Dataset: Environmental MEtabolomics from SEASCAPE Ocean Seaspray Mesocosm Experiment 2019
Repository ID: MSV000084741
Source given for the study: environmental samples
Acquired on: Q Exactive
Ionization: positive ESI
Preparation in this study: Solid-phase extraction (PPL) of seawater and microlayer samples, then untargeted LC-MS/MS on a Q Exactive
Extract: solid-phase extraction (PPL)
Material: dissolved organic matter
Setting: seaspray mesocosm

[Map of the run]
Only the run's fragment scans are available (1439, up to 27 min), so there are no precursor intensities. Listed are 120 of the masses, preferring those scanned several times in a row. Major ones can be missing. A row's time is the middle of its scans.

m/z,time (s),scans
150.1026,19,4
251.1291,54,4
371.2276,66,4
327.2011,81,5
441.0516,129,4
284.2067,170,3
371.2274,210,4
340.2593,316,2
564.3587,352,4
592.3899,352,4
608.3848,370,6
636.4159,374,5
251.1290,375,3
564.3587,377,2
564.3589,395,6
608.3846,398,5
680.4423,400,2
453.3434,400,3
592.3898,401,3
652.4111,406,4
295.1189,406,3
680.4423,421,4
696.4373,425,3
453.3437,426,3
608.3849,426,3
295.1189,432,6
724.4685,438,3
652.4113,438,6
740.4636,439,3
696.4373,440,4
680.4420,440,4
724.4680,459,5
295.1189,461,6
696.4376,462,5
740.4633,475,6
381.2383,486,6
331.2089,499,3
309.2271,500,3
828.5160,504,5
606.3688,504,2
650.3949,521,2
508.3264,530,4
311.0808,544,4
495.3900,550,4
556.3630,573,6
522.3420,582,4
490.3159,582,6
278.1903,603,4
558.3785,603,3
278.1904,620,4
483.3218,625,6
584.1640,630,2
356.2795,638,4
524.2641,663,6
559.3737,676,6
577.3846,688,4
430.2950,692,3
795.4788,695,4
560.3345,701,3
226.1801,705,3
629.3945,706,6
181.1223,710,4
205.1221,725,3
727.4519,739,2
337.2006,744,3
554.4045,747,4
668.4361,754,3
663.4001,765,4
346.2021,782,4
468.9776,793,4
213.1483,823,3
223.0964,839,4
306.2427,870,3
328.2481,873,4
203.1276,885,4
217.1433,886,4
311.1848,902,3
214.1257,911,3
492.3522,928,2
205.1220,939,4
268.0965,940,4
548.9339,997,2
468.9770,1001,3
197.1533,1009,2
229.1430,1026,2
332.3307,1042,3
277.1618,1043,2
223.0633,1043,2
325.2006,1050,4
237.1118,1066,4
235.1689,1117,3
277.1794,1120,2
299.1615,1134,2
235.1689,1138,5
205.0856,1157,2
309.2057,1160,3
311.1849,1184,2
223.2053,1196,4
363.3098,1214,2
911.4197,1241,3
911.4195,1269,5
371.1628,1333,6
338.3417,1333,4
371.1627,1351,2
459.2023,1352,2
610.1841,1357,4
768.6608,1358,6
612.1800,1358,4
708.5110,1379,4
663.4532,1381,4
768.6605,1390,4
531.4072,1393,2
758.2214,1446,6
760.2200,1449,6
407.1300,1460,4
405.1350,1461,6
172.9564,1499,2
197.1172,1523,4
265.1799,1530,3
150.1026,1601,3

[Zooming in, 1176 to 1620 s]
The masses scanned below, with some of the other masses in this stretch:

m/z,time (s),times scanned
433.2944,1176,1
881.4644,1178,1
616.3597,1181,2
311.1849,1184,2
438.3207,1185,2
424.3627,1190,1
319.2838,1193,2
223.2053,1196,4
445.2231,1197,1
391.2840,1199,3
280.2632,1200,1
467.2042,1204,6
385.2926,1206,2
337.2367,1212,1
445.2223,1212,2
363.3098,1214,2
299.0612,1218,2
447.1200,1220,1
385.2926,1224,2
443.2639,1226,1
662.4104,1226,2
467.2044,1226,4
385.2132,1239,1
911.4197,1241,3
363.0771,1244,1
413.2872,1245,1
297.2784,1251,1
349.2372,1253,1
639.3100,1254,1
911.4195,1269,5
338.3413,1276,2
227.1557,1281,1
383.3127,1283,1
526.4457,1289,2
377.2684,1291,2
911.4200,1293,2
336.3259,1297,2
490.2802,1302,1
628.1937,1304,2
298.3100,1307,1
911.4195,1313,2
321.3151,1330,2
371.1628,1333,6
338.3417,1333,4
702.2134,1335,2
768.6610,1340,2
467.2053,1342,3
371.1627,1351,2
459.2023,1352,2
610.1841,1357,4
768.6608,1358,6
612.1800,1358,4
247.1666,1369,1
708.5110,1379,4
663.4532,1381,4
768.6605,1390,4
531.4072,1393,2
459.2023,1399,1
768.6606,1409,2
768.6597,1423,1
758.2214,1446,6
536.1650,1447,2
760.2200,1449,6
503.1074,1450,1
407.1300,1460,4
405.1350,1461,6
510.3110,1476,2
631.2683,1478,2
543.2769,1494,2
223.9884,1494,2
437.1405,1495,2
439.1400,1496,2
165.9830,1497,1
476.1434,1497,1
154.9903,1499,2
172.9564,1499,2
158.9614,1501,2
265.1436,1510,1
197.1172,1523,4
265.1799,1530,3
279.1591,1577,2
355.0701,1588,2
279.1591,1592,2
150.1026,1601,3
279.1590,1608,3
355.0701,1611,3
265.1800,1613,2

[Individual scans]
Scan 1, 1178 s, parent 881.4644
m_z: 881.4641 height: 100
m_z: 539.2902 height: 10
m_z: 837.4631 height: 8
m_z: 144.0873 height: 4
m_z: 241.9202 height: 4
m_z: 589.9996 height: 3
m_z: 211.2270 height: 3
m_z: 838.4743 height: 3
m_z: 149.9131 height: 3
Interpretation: Composition C47H70NaO14+; not identified further. This scan alone may not settle the call.

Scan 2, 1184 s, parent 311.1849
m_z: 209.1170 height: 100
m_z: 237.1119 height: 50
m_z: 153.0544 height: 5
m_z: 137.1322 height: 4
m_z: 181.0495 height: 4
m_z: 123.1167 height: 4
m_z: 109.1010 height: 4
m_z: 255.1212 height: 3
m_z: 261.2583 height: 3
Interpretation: Ion formula probably C17H27O5+. Another ion of the same compound would help confirm this. Estimated probability 0.88.
Fragment ions:
237.1119 C13H17O4+ (loss of C4H10O)
209.1170 C12H17O3+ (loss of C5H10O2)
153.0544 C8H9O3+ (loss of C9H18O2)

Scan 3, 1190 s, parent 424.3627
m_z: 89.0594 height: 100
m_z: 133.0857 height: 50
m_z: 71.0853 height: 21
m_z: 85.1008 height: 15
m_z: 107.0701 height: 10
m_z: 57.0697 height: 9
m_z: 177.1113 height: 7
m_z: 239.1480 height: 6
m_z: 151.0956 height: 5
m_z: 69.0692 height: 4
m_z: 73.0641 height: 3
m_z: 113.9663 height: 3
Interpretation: [M+NH4]+ of C22H46O6; probably Laureth-5, CCCCCCCCCCCCOCCOCCOCCOCCOCCO or a near isomer. Estimated probability 0.73. Class: Organooxygen compounds.
Possible structures for C22H46O6 [M+NH4]+ (probability):
23% Laureth-5, CCCCCCCCCCCCOCCOCCOCCOCCOCCO
17% CCCCCCCCCCC(C)OCCOCCOCCOCCOCCO
9% CCCCCCCCCC(CC)OCCOCCOCCOCCOCCO
4% CCCCCCCC(CCCC)OCCOCCOCCOCCOCCO
47% not listed
Fragment ions:
239.1480 C10H23O6+ (loss of C12H27N)
151.0956 C6H15O4+
107.0701 C4H11O3+
85.1008 C6H13+
71.0853 C5H11+
69.0692 C5H9+
57.0697 C4H9+

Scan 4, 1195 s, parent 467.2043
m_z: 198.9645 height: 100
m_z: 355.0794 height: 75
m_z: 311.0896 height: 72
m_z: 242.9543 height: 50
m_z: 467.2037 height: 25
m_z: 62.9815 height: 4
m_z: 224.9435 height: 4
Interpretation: Ranked ion formulas (unconfirmed): C19H35N2O9S+, score 0.08.

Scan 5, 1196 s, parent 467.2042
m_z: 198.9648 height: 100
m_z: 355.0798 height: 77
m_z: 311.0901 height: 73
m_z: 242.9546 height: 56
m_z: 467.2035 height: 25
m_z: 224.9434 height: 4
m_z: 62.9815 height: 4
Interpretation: Ranked ion formulas (unconfirmed): C19H35N2O9S+, score 0.13.

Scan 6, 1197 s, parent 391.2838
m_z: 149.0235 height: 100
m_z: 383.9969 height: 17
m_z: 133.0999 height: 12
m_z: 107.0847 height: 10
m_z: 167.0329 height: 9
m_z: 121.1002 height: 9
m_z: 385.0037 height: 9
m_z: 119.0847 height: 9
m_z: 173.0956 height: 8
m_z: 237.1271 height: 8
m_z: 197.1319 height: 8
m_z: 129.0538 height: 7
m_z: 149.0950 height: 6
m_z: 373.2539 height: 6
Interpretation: Ion C24H39O4+, likely [M+H]+ of C24H38O4; structure open. Estimated probability 0.90.
Possible structures for C24H38O4 [M+H]+ (probability):
7% Dioctyl Phthalate, CCCCCCCCOC(=O)c1ccccc1C(=O)OCCCCCCCC
4% Di-n-2-propylpentylphthalate, CCCC(CCC)COC(=O)c1ccccc1C(=O)OCC(CCC)CCC
89% not listed
Fragment ions:
197.1319 C15H17+
173.0956 C12H13O+
167.0329 C8H7O4+
149.0950 C10H13O+
149.0235 C8H5O3+
129.0538 C6H9O3+
121.1002 C9H13+
119.0847 C9H11+
107.0847 C8H11+

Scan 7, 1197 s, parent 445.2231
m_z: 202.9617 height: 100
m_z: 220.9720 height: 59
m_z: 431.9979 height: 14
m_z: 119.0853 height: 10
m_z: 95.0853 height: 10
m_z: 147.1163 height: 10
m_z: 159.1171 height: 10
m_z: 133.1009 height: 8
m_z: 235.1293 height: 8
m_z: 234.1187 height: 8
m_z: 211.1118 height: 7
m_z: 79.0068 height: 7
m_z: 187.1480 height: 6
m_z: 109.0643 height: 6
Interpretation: Tentatively Docusate, CCCCC(CC)COC(=O)CC(C(=O)OCC(CC)CCCC)S(=O)(=O)O (C20H38O7S, [M+Na]+). Estimated probability 0.58. Class: Fatty Acyls.
Possible structures for C20H38O7S [M+Na]+ (probability):
58% Docusate, CCCCC(CC)COC(=O)CC(C(=O)OCC(CC)CCCC)S(=O)(=O)O
42% not listed
Fragment ions:
235.1293 C12H20NaO3+
220.9720 C4H6NaO7S+
202.9617 C4H4NaO6S+
187.1480 C14H19+
159.1171 C12H15+
147.1163 C11H15+
133.1009 C10H13+
119.0853 C9H11+
109.0643 C7H9O+
95.0853 C7H11+

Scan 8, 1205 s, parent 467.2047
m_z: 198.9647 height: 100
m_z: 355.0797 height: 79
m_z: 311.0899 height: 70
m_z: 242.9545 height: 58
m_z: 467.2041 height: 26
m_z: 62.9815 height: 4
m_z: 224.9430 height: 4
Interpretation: Ranked ion formulas (unconfirmed): C19H35N2O9S+, score 0.26.

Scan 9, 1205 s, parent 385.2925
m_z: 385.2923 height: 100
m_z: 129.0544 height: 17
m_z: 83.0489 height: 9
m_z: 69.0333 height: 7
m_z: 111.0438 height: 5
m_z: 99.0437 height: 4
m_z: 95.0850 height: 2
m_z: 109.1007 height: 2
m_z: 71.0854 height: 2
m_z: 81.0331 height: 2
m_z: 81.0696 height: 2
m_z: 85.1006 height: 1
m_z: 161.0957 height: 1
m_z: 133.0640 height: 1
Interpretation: [M+H-H2O]+ of C22H42O6; a weak lead is Span 40, CCCCCCCCCCCCCCCC(=O)OCC(O)C1OCC(O)C1O or something close to it. This scan alone may not settle the call. Estimated probability 0.58.
Fragment ions:
385.2923 C22H41O5+ precursor
161.0957 C11H13O+
133.0640 C9H9O+
129.0544 C6H9O3+
111.0438 C6H7O2+
109.1007 C8H13+
99.0437 C5H7O2+
95.0850 C7H11+
85.1006 C6H13+
83.0489 C5H7O+
81.0696 C6H9+
81.0331 C5H5O+
71.0854 C5H11+
69.0333 C4H5O+

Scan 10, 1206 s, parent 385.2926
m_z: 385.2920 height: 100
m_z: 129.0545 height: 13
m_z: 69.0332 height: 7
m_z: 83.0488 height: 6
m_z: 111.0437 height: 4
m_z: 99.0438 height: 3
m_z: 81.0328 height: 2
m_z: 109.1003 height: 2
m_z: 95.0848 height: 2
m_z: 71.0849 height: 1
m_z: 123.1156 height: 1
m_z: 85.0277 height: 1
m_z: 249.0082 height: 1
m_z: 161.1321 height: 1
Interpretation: [M+H-H2O]+ of C22H42O6; a weak lead is Span 40, CCCCCCCCCCCCCCCC(=O)OCC(O)C1OCC(O)C1O or something close to it. Estimated probability 0.61. Class: Fatty Acyls.
Fragment ions:
385.2920 C22H41O5+ precursor
161.1321 C12H17+
129.0545 C6H9O3+
111.0437 C6H7O2+
109.1003 C8H13+
99.0438 C5H7O2+
95.0848 C7H11+
85.0277 C4H5O2+
83.0488 C5H7O+
81.0328 C5H5O+
71.0849 C5H11+
69.0332 C4H5O+

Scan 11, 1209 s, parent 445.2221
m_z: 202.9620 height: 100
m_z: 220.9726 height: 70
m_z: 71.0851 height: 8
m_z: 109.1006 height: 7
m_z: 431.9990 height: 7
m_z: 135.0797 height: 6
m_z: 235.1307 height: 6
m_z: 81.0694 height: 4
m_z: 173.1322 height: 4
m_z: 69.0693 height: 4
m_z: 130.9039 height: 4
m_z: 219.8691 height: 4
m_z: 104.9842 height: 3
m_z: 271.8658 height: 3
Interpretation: Tentatively Docusate, CCCCC(CC)COC(=O)CC(C(=O)OCC(CC)CCCC)S(=O)(=O)O (C20H38O7S, [M+Na]+). Estimated probability 0.70.
Possible structures for C20H38O7S [M+Na]+ (probability):
70% Docusate, CCCCC(CC)COC(=O)CC(C(=O)OCC(CC)CCCC)S(=O)(=O)O
30% not listed
Fragment ions:
235.1307 C12H20NaO3+
220.9726 C4H6NaO7S+
202.9620 C4H4NaO6S+
173.1322 C13H17+
135.0797 C9H11O+
109.1006 C8H13+
81.0694 C6H9+
71.0851 C5H11+

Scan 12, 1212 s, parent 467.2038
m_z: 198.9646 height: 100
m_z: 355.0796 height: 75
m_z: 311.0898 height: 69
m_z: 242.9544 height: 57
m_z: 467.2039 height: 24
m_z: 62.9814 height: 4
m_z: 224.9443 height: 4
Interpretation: Ranked ion formulas (unconfirmed): C19H35N2O9S+, score 0.09.

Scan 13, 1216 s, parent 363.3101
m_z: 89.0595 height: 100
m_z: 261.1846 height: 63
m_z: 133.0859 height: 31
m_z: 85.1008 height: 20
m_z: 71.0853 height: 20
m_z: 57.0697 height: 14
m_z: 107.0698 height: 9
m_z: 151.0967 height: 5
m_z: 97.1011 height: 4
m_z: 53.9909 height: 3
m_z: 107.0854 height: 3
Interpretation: [M+H]+ of C20H42O5; a weak lead is 3,6,9,12-Tetraoxatetracosan-1-ol, CCCCCCCCCCCCOCCOCCOCCOCCO or something close to it. Estimated probability 0.65.
Possible structures for C20H42O5 [M+H]+ (probability):
26% 3,6,9,12-Tetraoxatetracosan-1-ol, CCCCCCCCCCCCOCCOCCOCCOCCO
74% not listed
Fragment ions:
151.0967 C6H15O4+
107.0698 C4H11O3+
85.1008 C6H13+
71.0853 C5H11+
57.0697 C4H9+

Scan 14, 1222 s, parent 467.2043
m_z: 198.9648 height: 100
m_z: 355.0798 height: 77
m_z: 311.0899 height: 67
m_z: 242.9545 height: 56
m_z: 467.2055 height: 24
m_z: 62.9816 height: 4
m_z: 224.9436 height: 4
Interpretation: Ranked ion formulas (unconfirmed): C19H35N2O9S+, score 0.17.

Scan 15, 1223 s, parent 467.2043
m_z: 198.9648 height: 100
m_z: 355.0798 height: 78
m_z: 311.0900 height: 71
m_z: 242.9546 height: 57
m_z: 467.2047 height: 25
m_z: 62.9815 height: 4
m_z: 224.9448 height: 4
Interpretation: Ranked ion formulas (unconfirmed): C19H35N2O9S+, score 0.21.

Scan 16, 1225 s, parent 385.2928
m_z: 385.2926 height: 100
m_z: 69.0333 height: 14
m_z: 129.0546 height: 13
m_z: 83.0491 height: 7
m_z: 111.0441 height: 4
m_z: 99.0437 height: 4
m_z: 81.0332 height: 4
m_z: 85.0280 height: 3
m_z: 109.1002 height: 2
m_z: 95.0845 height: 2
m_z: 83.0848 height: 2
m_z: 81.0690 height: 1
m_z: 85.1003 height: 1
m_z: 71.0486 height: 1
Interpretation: [M+H-H2O]+ of C22H42O6; a weak lead is Span 40, CCCCCCCCCCCCCCCC(=O)OCC(O)C1OCC(O)C1O or something close to it. Estimated probability 0.63.
Fragment ions:
385.2926 C22H41O5+ precursor
129.0546 C6H9O3+
111.0441 C6H7O2+
109.1002 C8H13+
99.0437 C5H7O2+
95.0845 C7H11+
85.1003 C6H13+
85.0280 C4H5O2+
83.0848 C6H11+
83.0491 C5H7O+
81.0690 C6H9+
81.0332 C5H5O+
71.0486 C4H7O+
69.0333 C4H5O+

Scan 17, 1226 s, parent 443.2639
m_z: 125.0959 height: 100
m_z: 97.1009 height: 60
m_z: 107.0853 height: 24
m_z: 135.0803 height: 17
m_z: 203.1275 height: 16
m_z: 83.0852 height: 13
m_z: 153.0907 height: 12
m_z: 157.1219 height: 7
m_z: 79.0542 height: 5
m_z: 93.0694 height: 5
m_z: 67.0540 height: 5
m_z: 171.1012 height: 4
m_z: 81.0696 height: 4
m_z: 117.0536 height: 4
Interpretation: Ion C23H39O8+, likely [M+H]+ of C23H38O8; structure open. Estimated probability 0.74.
Fragment ions:
203.1275 C10H19O4+
171.1012 C9H15O3+
157.1219 C9H17O2+
153.0907 C9H13O2+
135.0803 C9H11O+
125.0959 C8H13O+
107.0853 C8H11+
97.1009 C7H13+
93.0694 C7H9+
83.0852 C6H11+
81.0696 C6H9+
79.0542 C6H7+
67.0540 C5H7+

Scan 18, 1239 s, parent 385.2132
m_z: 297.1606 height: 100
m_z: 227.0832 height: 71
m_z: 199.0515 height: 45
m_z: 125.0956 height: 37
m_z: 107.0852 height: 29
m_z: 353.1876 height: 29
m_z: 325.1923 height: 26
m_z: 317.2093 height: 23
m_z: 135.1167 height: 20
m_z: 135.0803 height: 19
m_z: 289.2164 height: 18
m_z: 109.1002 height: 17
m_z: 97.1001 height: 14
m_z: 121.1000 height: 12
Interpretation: Mass differences fit CH4O to 353.1876, C2H4O2 to 325.1923. Fragments with one fitting formula: 135.1167 C10H15+, 135.0803 C9H11O+, 107.0852 C8H11+.

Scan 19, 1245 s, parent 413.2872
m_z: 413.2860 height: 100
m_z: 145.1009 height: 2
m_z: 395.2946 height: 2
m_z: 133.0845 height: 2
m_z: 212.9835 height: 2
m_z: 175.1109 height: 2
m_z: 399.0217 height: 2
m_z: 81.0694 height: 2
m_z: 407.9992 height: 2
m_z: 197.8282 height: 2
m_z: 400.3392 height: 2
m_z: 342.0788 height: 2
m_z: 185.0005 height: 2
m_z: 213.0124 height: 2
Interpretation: Composition C21H42NaO6+; not identified further. Another ion of the same compound would help confirm this.

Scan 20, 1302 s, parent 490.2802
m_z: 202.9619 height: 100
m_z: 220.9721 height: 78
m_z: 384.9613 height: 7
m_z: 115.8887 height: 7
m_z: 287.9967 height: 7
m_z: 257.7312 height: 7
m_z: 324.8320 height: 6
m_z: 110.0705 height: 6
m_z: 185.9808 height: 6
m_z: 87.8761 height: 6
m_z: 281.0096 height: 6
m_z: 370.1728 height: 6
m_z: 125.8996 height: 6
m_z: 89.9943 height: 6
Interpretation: Fragments with one fitting formula: 110.0705 C5H8N3+.

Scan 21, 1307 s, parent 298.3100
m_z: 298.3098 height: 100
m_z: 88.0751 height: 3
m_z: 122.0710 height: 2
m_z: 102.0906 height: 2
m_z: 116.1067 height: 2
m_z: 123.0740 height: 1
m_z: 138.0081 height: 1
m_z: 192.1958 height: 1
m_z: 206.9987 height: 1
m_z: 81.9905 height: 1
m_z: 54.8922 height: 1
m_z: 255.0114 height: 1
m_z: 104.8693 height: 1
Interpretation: Composition C19H40NO+; not identified further.

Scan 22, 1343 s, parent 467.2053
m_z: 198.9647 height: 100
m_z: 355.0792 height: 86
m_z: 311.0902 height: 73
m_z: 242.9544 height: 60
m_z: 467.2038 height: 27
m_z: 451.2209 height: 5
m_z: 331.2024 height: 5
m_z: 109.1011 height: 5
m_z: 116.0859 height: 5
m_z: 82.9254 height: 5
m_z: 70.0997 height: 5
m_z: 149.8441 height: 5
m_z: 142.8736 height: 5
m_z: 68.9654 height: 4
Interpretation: Ranked ion formulas (unconfirmed): C19H35N2O9S+, score 0.21.

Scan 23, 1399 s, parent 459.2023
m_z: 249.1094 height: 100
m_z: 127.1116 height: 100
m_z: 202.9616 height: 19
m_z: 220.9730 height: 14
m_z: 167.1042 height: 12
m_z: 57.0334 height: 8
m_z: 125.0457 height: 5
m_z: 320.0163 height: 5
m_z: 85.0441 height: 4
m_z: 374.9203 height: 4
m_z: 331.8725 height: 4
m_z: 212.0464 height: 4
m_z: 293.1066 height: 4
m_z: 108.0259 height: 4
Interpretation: Ion C20H36NaO8S+, likely [M+Na]+ of C20H36O8S; structure open. Estimated probability 0.75.
Fragment ions:
249.1094 C12H18NaO4+
220.9730 C4H6NaO7S+
202.9616 C4H4NaO6S+
167.1042 C8H16NaO2+
127.1116 C8H15O+
57.0334 C3H5O+

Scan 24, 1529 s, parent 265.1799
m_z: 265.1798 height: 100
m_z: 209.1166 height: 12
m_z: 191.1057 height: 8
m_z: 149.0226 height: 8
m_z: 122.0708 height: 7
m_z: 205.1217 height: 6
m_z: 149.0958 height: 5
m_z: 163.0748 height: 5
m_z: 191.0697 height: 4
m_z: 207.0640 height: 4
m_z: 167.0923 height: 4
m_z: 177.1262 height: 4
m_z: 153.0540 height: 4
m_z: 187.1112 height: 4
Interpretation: Ion formula probably C16H25O3+. Estimated probability 0.76.
Fragment ions:
265.1798 C16H25O3+ precursor
209.1166 C12H17O3+ (loss of C4H8)
205.1217 C13H17O2+ (loss of C3H8O)
191.1057 C12H15O2+ (loss of C4H10O)
187.1112 C13H15O+
177.1262 C12H17O+ (loss of C4H8O2)
163.0748 C10H11O2+ (loss of C6H14O)
153.0540 C8H9O3+ (loss of C8H16)
149.0958 C10H13O+ (loss of C6H12O2)

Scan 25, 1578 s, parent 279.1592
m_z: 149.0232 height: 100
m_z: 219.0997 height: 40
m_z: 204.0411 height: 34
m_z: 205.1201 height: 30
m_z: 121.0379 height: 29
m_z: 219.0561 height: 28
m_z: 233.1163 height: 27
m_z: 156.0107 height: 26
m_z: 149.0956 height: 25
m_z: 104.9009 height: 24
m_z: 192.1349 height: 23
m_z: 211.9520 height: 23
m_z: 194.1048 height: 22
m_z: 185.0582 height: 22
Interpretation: Ion C16H23O4+, likely [M+H]+ of C16H22O4; structure open.

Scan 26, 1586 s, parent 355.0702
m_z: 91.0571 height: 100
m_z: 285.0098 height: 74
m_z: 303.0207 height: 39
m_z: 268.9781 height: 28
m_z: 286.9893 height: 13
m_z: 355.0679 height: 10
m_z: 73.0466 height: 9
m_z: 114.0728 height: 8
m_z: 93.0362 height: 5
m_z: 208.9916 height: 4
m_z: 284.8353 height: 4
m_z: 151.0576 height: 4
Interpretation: Likely siloxane background ion. Estimated probability 0.95.

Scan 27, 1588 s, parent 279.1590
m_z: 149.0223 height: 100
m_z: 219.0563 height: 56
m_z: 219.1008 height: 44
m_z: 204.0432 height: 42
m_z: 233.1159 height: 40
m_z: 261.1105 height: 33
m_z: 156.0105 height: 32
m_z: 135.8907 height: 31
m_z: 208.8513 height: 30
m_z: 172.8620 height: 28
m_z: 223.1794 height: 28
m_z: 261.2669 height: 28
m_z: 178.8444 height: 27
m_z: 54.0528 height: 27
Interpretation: Composition C16H23O4+; not identified further.

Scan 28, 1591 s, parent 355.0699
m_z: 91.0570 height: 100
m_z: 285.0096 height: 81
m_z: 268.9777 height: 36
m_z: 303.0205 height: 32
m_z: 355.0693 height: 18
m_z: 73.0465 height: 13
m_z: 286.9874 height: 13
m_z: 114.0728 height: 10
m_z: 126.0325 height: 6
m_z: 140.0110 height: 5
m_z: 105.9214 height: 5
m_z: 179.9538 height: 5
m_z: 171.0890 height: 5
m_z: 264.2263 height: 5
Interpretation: Likely siloxane background ion. Estimated probability 0.95.

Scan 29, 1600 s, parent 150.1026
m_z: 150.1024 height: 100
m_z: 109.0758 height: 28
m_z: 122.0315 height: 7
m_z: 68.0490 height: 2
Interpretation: Composition C8H12N3+; not identified further. This scan alone may not settle the call. Estimated probability 0.97.
Fragment ions:
150.1024 C8H12N3+ precursor
109.0758 C6H9N2+ (loss of C2H3N)
68.0490 C4H6N+ (loss of C4H6N2)

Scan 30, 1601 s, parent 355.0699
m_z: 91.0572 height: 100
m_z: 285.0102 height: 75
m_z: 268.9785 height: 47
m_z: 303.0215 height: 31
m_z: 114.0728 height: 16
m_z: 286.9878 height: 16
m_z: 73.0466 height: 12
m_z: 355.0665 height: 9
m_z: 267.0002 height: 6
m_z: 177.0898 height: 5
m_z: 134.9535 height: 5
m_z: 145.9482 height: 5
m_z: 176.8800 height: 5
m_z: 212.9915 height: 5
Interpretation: Likely siloxane background ion. Estimated probability 0.95.

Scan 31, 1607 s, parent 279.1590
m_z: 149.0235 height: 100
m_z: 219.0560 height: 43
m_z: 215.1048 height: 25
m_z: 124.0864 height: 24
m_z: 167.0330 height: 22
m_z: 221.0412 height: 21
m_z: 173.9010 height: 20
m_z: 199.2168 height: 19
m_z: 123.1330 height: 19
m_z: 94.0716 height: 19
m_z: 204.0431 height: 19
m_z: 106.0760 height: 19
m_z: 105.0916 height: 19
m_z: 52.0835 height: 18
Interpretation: Ion C16H23O4+, likely [M+H]+ of C16H22O4; structure open.

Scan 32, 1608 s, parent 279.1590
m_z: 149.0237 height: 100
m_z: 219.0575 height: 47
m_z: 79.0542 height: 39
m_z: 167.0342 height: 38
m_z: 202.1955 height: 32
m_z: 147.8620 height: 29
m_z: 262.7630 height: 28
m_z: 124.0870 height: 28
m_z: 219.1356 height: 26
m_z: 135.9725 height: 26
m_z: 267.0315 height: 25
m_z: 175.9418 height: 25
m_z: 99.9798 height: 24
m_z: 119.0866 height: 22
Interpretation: Ion C16H23O4+, likely [M+H]+ of C16H22O4; structure open.

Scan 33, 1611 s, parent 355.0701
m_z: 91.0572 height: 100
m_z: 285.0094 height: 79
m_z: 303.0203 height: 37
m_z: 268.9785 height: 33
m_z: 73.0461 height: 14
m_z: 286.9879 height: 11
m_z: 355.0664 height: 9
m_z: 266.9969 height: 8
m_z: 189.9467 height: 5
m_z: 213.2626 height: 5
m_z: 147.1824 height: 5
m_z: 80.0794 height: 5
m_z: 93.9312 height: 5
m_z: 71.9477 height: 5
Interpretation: Likely siloxane background ion. Estimated probability 0.95.

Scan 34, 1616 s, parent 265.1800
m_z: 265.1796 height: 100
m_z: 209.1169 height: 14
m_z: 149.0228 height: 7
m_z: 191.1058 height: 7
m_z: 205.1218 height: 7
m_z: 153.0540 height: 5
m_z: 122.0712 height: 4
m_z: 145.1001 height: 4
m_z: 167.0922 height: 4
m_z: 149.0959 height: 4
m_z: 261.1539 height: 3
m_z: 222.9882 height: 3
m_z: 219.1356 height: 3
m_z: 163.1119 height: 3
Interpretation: Ion formula probably C16H25O3+. Estimated probability 0.79.
Fragment ions:
265.1796 C16H25O3+ precursor
209.1169 C12H17O3+ (loss of C4H8)
205.1218 C13H17O2+ (loss of C3H8O)
191.1058 C12H15O2+ (loss of C4H10O)
163.1119 C11H15O+ (loss of C5H10O2)
153.0540 C8H9O3+ (loss of C8H16)
149.0959 C10H13O+ (loss of C6H12O2)
145.1001 C11H13+ (loss of C5H12O3)

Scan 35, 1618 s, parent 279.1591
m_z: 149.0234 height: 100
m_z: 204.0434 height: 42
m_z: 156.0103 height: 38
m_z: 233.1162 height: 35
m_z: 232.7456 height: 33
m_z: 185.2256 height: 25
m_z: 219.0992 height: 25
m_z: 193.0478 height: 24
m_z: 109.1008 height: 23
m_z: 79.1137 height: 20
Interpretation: Ion C16H23O4+, likely [M+H]+ of C16H22O4; structure open.

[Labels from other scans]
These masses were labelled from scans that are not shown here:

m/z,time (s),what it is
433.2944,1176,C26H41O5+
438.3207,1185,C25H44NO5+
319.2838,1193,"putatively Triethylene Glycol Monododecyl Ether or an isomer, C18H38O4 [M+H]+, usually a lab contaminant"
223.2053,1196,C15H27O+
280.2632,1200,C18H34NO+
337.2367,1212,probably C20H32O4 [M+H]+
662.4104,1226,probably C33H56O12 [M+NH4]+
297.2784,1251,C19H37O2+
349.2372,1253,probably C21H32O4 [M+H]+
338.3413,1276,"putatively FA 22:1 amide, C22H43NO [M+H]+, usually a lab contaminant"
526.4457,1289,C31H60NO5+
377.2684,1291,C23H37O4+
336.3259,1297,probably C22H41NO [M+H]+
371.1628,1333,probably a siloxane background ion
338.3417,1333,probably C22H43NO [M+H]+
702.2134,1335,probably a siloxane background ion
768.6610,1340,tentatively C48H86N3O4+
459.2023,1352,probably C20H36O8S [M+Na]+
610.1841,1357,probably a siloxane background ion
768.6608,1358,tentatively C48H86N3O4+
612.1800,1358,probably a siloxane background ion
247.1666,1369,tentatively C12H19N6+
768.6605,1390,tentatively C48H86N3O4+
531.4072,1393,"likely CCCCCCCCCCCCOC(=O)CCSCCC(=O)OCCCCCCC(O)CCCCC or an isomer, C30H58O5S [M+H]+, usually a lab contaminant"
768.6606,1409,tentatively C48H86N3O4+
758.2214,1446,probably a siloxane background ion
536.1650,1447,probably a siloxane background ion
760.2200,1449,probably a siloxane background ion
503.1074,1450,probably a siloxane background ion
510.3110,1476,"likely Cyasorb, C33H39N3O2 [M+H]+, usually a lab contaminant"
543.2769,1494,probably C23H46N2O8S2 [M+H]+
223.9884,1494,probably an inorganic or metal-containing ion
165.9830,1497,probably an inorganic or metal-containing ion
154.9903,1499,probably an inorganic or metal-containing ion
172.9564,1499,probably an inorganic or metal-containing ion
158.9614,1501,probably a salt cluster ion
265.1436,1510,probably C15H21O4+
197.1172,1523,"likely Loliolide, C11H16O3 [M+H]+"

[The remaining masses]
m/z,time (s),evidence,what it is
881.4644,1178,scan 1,probably C47H70NaO14+
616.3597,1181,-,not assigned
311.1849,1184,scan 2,tentatively C17H27O5+
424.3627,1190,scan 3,"likely Laureth-5 or an isomer, C22H46O6 [M+NH4]+, usually a lab contaminant"
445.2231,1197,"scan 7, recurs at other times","tentatively Docusate, C20H38O7S [M+Na]+, usually a lab contaminant (perhaps background, or a peak's tail)"
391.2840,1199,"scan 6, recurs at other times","probably C24H38O4 [M+H]+ (perhaps background, or a peak's tail)"
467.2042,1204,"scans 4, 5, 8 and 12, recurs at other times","not assigned (perhaps background, or a peak's tail)"
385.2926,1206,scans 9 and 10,"tentatively Span 40 or an isomer, C22H42O6 [M+H-H2O]+, usually a lab contaminant"
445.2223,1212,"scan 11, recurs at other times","tentatively Docusate, C20H38O7S [M+Na]+, usually a lab contaminant (perhaps background, or a peak's tail)"
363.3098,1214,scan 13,"tentatively 3,6,9,12-Tetraoxatetracosan-1-ol or an isomer, C20H42O5 [M+H]+, usually a lab contaminant"
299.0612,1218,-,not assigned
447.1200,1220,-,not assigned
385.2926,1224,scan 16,"tentatively Span 40 or an isomer, C22H42O6 [M+H-H2O]+, usually a lab contaminant"
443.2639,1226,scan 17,probably C23H38O8 [M+H]+
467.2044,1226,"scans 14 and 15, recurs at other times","not assigned (perhaps background, or a peak's tail)"
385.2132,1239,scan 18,not assigned
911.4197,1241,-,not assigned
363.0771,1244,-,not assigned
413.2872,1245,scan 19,probably C21H42NaO6+
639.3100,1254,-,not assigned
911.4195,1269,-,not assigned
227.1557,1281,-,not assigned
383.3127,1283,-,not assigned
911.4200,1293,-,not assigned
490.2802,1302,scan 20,not assigned
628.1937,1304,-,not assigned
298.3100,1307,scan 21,probably C19H40NO+
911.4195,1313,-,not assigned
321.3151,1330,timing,probably [M+H-NH3]+ of the molecule that gives 338.3417 (C22H43NO)
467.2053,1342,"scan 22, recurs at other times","not assigned (perhaps background, or a peak's tail)"
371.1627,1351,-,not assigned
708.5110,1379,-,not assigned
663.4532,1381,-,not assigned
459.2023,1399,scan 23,probably C20H36O8S [M+Na]+
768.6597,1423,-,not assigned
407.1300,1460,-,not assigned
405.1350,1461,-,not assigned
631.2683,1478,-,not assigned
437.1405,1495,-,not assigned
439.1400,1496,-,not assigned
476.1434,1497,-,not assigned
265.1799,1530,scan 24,tentatively C16H25O3+
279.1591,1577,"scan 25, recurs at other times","probably C16H22O4 [M+H]+ (perhaps background, or a peak's tail)"
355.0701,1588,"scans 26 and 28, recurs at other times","probably a siloxane background ion (perhaps background, or a peak's tail)"
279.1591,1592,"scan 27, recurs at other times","probably C16H23O4+ (perhaps background, or a peak's tail)"
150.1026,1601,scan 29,probably C8H12N3+
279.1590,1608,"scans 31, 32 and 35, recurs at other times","probably C16H22O4 [M+H]+ (perhaps background, or a peak's tail)"
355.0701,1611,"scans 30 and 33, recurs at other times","probably a siloxane background ion (perhaps background, or a peak's tail)"
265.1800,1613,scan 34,tentatively C16H25O3+

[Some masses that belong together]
- At 1333 s, 2 masses probably come from one molecule, C22H43NO: 338.3417 [M+H]+ and 321.3151 [M+H-NH3]+.